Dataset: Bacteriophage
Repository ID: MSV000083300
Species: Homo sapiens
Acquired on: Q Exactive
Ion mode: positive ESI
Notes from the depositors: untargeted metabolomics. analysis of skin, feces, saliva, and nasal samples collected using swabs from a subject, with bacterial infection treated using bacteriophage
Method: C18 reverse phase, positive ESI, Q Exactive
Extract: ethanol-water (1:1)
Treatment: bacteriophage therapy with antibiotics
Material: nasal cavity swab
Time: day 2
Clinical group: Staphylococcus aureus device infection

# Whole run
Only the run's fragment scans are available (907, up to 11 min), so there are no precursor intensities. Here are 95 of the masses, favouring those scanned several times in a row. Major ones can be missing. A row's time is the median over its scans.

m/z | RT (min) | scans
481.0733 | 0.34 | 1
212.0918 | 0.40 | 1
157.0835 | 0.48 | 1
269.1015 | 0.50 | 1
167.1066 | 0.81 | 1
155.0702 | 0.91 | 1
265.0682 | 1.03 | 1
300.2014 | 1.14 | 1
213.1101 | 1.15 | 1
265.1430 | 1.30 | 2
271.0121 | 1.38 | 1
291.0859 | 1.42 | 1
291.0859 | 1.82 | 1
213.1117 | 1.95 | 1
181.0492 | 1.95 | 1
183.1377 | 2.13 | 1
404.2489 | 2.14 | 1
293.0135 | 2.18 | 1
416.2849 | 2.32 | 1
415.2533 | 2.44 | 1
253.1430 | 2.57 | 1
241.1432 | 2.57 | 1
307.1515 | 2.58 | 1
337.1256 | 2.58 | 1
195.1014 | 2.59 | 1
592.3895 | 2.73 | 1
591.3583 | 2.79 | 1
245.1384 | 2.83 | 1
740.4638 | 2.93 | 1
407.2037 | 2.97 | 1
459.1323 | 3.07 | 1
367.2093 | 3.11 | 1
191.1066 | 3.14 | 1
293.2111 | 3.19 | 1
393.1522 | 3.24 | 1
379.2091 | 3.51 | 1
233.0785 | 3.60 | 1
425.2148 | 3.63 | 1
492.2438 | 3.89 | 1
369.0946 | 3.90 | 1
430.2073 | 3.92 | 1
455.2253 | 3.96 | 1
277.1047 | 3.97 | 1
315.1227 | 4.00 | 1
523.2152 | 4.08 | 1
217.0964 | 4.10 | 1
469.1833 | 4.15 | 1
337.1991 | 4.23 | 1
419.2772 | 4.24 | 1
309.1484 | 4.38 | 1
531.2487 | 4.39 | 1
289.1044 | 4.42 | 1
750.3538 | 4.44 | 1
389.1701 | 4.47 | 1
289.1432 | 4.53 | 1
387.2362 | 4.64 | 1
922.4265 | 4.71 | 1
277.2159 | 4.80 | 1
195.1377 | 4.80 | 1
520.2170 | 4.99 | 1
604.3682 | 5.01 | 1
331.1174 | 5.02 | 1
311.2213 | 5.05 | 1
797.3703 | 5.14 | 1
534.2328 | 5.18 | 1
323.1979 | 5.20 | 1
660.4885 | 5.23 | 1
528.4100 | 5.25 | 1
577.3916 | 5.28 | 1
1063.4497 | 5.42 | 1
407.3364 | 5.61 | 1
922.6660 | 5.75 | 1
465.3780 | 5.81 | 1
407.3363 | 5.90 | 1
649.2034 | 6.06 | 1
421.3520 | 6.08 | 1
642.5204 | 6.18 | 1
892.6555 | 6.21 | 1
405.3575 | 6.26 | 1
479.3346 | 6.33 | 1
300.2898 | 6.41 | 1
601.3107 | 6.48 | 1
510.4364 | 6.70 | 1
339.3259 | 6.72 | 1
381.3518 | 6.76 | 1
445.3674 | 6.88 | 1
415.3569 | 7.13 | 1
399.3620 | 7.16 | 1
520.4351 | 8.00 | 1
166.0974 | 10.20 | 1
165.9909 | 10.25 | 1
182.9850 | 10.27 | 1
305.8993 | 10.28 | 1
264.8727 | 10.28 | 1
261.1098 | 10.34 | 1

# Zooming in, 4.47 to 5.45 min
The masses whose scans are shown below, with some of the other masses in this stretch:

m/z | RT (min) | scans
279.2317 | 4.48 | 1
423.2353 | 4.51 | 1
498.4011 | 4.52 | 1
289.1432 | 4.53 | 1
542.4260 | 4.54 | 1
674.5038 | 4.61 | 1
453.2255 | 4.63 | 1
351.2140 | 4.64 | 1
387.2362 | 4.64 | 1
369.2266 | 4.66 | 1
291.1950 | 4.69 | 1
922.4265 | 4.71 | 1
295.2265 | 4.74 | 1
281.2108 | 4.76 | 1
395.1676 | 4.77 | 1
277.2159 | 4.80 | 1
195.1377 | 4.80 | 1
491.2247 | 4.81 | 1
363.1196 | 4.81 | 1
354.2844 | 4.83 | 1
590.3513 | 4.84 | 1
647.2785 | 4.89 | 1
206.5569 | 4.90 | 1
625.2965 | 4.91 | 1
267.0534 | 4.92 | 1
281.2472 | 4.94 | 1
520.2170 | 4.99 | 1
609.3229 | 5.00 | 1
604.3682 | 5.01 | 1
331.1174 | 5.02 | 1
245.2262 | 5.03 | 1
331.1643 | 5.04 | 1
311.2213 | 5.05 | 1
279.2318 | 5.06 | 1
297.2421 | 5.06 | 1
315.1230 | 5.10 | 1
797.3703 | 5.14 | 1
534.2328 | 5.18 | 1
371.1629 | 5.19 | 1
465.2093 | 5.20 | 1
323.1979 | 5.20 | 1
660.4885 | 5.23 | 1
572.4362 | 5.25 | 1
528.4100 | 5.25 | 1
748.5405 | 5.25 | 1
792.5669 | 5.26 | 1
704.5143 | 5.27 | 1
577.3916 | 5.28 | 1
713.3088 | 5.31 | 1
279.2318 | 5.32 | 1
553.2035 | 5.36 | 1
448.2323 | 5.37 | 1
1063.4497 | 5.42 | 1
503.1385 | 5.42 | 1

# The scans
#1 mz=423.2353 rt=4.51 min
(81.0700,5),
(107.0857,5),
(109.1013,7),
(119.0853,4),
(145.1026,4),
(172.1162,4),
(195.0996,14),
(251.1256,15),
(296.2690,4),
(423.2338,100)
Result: Likely formula C21H36O7 ([M+Na]+, ion C21H36NaO7+).
Annotated peaks: 81.0700: C6H9+; 107.0857: C8H11+; 109.1013: C8H13+; 119.0853: C9H11+; 195.0996: C9H16NaO3+; 251.1256: C12H20NaO4+; 423.2338: precursor

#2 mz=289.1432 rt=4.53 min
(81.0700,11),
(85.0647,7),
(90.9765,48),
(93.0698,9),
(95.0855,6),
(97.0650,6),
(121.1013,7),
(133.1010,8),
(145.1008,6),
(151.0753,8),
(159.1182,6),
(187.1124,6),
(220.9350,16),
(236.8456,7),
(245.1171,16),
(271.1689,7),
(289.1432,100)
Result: Tentative composition C17H21O4+.
Annotated peaks: 81.0700: C6H9+; 85.0647: C5H9O+; 93.0698: C7H9+; 95.0855: C7H11+; 97.0650: C6H9O+; 121.1013: C9H13+; 133.1010: C10H13+; 145.1008: C11H13+; 151.0753: C9H11O2+; 187.1124: C13H15O+; 245.1171: C15H17O3+; 289.1432: precursor

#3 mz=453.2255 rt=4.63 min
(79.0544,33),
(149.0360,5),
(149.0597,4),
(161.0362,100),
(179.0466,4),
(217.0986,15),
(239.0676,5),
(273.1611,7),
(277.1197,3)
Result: By mass alone: 79.0544 C6H7+. Candidate ion formulas, none certain: C20H38O9P+, score 0.08. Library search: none.

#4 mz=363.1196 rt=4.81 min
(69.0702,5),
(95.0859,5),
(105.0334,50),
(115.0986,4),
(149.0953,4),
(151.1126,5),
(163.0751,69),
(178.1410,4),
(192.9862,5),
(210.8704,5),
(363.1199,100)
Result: Tentative composition C20H20NaO5+. This ion alone may not settle the call.
Annotated peaks: 69.0702: C5H9+; 95.0859: C7H11+; 105.0334: C7H5O+; 149.0953: C10H13O+; 151.1126: C10H15O+; 163.0751: C10H11O2+; 363.1199: precursor

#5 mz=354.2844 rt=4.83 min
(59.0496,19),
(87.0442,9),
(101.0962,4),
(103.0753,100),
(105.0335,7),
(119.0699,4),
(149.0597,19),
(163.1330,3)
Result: Tentative composition C17H40NO6+.
Annotated peaks: 59.0496: C3H7O+; 87.0442: C4H7O2+; 101.0962: C6H13O+; 103.0753: C5H11O2+; 105.0335: C7H5O+; 119.0699: C5H11O3+
Ranked candidates for C17H36O6 [M+NH4]+: CCCCOCCOCCOCOCCOCCOCCCC: 0.34; other: 0.66

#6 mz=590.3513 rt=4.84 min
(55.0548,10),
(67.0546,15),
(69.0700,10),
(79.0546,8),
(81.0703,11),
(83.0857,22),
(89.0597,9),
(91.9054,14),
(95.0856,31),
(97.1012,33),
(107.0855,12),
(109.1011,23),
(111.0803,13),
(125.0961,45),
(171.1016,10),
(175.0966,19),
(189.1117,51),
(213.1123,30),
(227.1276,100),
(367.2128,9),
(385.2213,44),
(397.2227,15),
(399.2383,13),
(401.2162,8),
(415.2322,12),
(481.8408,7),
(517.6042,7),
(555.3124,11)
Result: By mass alone: 171.1016 C9H15O3+, 125.0961 C8H13O+, 111.0803 C7H11O+, 109.1011 C8H13+, 107.0855 C8H11+, 97.1012 C7H13+, 95.0856 C7H11+, 89.0597 C4H9O2+, 83.0857 C6H11+, 81.0703 C6H9+, 79.0546 C6H7+, 69.0700 C5H9+, 67.0546 C5H7+, 55.0548 C4H7+. Candidate ion formulas, none certain: C29H52NO11+, score 0.10. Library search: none.

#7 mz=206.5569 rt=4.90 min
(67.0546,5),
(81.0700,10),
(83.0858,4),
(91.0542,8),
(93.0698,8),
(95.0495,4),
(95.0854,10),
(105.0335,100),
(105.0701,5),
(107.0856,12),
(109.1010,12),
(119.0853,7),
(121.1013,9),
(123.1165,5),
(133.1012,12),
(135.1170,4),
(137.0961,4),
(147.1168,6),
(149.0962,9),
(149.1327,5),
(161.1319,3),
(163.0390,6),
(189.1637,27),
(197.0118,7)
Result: Formula: undetermined. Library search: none.

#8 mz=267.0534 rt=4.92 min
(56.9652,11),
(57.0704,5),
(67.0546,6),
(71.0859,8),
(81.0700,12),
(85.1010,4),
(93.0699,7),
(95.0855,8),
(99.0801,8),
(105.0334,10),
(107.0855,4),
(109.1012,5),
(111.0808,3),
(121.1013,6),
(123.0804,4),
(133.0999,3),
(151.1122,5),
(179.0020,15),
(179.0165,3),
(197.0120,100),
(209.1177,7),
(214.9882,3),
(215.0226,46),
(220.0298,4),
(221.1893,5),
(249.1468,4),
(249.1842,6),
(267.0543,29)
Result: By mass alone: 99.0801 C6H11O+, 95.0855 C7H11+, 93.0699 C7H9+, 81.0700 C6H9+, 71.0859 C5H11+, 67.0546 C5H7+, 57.0704 C4H9+. Candidate ion formulas, none certain: C9H15O7S+, score 0.11. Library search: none.

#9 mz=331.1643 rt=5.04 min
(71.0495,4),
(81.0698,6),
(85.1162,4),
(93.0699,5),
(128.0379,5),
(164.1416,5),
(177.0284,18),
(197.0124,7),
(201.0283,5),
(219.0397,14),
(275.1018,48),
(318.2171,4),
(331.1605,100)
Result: Mass differences fit C4H8 to 275.1018. By mass alone: 93.0699 C7H9+, 81.0698 C6H9+, 71.0495 C4H7O+. Candidate ion formulas, none certain: C14H29NaO5P+, score 0.26. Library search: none.

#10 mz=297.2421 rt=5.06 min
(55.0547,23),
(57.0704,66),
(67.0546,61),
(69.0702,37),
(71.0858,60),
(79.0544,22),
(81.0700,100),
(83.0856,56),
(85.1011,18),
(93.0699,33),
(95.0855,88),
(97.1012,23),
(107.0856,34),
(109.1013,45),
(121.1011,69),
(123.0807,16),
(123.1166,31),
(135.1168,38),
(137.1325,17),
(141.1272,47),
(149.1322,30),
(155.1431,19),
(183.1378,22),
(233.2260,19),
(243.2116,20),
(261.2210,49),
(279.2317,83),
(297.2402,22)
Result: Tentatively the lipid FA 18:1;O2 (C18H34O4, [M+H-H2O]+).
Annotated peaks: 55.0547: C4H7+; 57.0704: C4H9+; 67.0546: C5H7+; 69.0702: C5H9+; 71.0858: C5H11+; 79.0544: C6H7+; 81.0700: C6H9+; 83.0856: C6H11+; 85.1011: C6H13+; 93.0699: C7H9+; 95.0855: C7H11+; 97.1012: C7H13+; 107.0856: C8H11+; 109.1013: C8H13+; 121.1011: C9H13+; 123.0807: C8H11O+; 123.1166: C9H15+; 135.1168: C10H15+; 137.1325: C10H17+; 141.1272: C9H17O+; 149.1322: C11H17+; 155.1431: C10H19O+; 183.1378: C11H19O2+; 233.2260: C17H29+; 243.2116: C18H27+; 261.2210: C18H29O+; 279.2317: C18H31O2+; 297.2402: precursor

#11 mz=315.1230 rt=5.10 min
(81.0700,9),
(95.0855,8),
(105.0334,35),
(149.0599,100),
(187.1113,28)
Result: Tentatively Diethylene glycol dibenzoate, O=C(OCCOCCOC(=O)c1ccccc1)c1ccccc1 (C18H18O5, [M+H]+).
Annotated peaks: 81.0700: C6H9+; 95.0855: C7H11+; 105.0334: C7H5O+; 149.0599: C9H9O2+; 187.1113: C13H15O+
Ranked candidates for C18H18O5 [M+H]+: Diethylene glycol dibenzoate, O=C(OCCOCCOC(=O)c1ccccc1)c1ccccc1: 0.68; other: 0.32

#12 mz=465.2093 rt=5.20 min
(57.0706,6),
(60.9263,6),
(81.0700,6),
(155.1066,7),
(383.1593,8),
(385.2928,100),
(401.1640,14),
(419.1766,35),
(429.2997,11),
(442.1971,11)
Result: By mass alone: 155.1066 C9H15O2+, 81.0700 C6H9+. Formula: undetermined. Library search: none.

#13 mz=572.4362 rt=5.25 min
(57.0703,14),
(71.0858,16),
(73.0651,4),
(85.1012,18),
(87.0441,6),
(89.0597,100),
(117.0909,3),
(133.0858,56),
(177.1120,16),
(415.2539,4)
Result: Tentatively CCCCCCCCCCOCCOCCOCCOCCOCCOCCOCCOCCOCCO or a related isomer (C28H58O10, [M+NH4]+). Likely class: Organooxygen compounds.
Annotated peaks: 57.0703: C4H9+; 71.0858: C5H11+; 85.1012: C6H13+; 87.0441: C4H7O2+; 89.0597: C4H9O2+; 133.0858: C6H13O3+; 177.1120: C8H17O4+; 415.2539: C18H39O10+

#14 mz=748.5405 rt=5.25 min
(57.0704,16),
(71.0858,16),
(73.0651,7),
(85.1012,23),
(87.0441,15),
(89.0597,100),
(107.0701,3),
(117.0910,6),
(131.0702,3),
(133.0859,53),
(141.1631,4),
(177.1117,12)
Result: Tentatively CCCCCCCCCCOCCOCCOCCOCCOCCOCCOCCOCCOCCOCCOCCOCCOCCO or a related isomer (C36H74O14, [M+NH4]+). Likely class: Organooxygen compounds.
Annotated peaks: 57.0704: C4H9+; 71.0858: C5H11+; 73.0651: C4H9O+; 85.1012: C6H13+; 87.0441: C4H7O2+; 89.0597: C4H9O2+; 117.0910: C6H13O2+; 133.0859: C6H13O3+; 141.1631: C10H21+; 177.1117: C8H17O4+

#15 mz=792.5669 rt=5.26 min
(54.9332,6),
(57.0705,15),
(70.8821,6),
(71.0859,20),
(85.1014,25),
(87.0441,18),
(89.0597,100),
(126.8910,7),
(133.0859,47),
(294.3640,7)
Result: Tentatively CCCCCCCCCCOCCOCCOCCOCCOCCOCCOCCOCCOCCOCCOCCOCCOCCOCCO or a related isomer (C38H78O15, [M+NH4]+). Likely class: Organooxygen compounds.
Annotated peaks: 57.0705: C4H9+; 71.0859: C5H11+; 85.1014: C6H13+; 87.0441: C4H7O2+; 89.0597: C4H9O2+; 133.0859: C6H13O3+

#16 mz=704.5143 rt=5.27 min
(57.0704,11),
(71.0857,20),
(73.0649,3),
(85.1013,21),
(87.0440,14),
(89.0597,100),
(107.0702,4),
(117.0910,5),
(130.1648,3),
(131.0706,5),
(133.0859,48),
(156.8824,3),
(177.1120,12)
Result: Tentatively CCCCCCCCCCOCCOCCOCCOCCOCCOCCOCCOCCOCCOCCOCCOCCO or a related isomer (C34H70O13, [M+NH4]+). Likely class: Organooxygen compounds.
Annotated peaks: 57.0704: C4H9+; 71.0857: C5H11+; 85.1013: C6H13+; 87.0440: C4H7O2+; 89.0597: C4H9O2+; 107.0702: C4H11O3+; 117.0910: C6H13O2+; 131.0706: C6H11O3+; 133.0859: C6H13O3+; 177.1120: C8H17O4+

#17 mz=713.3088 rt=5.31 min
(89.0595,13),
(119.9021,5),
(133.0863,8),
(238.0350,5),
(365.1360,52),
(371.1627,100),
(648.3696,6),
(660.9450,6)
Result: By mass alone: 133.0863 C6H13O3+, 89.0595 C4H9O2+. Formula: undetermined. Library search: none.

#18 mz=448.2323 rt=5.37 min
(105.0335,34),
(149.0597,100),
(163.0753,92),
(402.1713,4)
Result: Likely formula C24H30O7 ([M+NH4]+, ion C24H34NO7+). Likely class: Benzene and substituted derivatives.
Annotated peaks: 105.0335: C7H5O+; 149.0597: C9H9O2+; 163.0753: C10H11O2+

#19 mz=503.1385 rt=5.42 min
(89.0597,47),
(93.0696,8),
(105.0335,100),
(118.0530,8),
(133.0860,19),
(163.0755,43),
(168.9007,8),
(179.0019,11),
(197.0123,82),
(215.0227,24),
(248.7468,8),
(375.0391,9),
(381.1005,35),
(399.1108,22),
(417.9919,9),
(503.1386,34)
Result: By mass alone: 133.0860 C6H13O3+, 93.0696 C7H9+, 89.0597 C4H9O2+. Possible markers: 133.0860 (polyethylene glycol unit), 89.0597 (polyethylene glycol unit). Formula: undetermined. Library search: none.

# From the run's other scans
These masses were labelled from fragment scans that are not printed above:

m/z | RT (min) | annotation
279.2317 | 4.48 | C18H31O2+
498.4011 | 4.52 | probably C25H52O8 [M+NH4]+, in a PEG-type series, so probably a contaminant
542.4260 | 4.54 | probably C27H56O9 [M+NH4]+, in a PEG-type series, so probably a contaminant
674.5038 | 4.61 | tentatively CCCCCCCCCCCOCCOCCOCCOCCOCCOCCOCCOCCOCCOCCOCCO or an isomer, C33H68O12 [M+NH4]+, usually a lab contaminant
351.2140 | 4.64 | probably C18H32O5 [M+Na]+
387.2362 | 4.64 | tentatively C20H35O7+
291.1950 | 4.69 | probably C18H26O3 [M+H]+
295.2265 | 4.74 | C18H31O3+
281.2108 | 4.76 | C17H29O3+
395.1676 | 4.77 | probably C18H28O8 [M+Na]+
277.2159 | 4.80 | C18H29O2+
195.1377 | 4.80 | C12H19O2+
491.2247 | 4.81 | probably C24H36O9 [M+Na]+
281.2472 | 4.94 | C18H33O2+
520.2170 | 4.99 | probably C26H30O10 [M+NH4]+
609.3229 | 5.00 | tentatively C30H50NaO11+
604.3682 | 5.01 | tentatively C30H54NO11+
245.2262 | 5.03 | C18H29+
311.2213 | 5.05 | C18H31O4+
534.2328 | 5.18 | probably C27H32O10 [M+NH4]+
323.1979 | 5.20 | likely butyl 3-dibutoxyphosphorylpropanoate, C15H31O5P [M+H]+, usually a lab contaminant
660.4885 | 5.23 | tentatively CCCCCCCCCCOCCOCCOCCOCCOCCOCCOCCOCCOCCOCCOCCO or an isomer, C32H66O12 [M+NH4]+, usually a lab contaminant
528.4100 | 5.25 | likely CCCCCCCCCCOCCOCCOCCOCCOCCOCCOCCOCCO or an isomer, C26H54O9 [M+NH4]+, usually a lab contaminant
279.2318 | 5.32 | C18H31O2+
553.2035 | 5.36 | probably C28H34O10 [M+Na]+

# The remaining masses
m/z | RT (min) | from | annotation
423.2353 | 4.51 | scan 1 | probably C21H36O7 [M+Na]+
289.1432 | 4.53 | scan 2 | tentatively C17H21O4+
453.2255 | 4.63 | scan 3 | unassigned
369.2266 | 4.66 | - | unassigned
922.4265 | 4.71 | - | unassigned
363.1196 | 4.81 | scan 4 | tentatively C20H20NaO5+
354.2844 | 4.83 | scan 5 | tentatively C17H40NO6+
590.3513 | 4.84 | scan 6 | unassigned
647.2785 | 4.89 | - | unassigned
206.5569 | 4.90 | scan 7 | unassigned
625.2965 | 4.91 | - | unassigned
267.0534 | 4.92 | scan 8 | unassigned
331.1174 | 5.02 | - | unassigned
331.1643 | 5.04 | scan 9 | unassigned
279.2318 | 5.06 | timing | probably [M+H-2H2O]+ of the molecule that gives 297.2421 (tentatively FA 18:1;O2)
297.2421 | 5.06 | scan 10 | tentatively FA 18:1;O2, C18H34O4 [M+H-H2O]+
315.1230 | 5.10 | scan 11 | tentatively Diethylene glycol dibenzoate, C18H18O5 [M+H]+, usually a lab contaminant
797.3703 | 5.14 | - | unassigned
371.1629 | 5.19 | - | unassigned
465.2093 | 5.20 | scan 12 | unassigned
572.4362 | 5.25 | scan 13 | tentatively CCCCCCCCCCOCCOCCOCCOCCOCCOCCOCCOCCOCCO or an isomer, C28H58O10 [M+NH4]+, usually a lab contaminant
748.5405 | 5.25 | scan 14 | tentatively CCCCCCCCCCOCCOCCOCCOCCOCCOCCOCCOCCOCCOCCOCCOCCOCCO or an isomer, C36H74O14 [M+NH4]+, usually a lab contaminant
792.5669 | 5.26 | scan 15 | tentatively CCCCCCCCCCOCCOCCOCCOCCOCCOCCOCCOCCOCCOCCOCCOCCOCCOCCO or an isomer, C38H78O15 [M+NH4]+, usually a lab contaminant
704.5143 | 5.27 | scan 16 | tentatively CCCCCCCCCCOCCOCCOCCOCCOCCOCCOCCOCCOCCOCCOCCOCCO or an isomer, C34H70O13 [M+NH4]+, usually a lab contaminant
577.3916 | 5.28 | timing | probably [M+Na]+ of the molecule that gives 572.4362 (tentatively CCCCCCCCCCOCCOCCOCCOCCOCCOCCOCCOCCOCCO or an isomer), usually a lab contaminant
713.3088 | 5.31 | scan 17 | unassigned
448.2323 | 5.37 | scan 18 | probably C24H30O7 [M+NH4]+
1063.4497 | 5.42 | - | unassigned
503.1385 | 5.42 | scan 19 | unassigned

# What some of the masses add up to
- At 5.06 min, 2 masses probably come from one molecule, tentatively FA 18:1;O2 (C18H34O4): 297.2421 [M+H-H2O]+ and 279.2318 [M+H-2H2O]+.
- At 5.25 min, 2 masses probably come from one molecule, tentatively CCCCCCCCCCOCCOCCOCCOCCOCCOCCOCCOCCOCCO or an isomer (C28H58O10), usually a lab contaminant: 572.4362 [M+NH4]+ and 577.3916 [M+Na]+.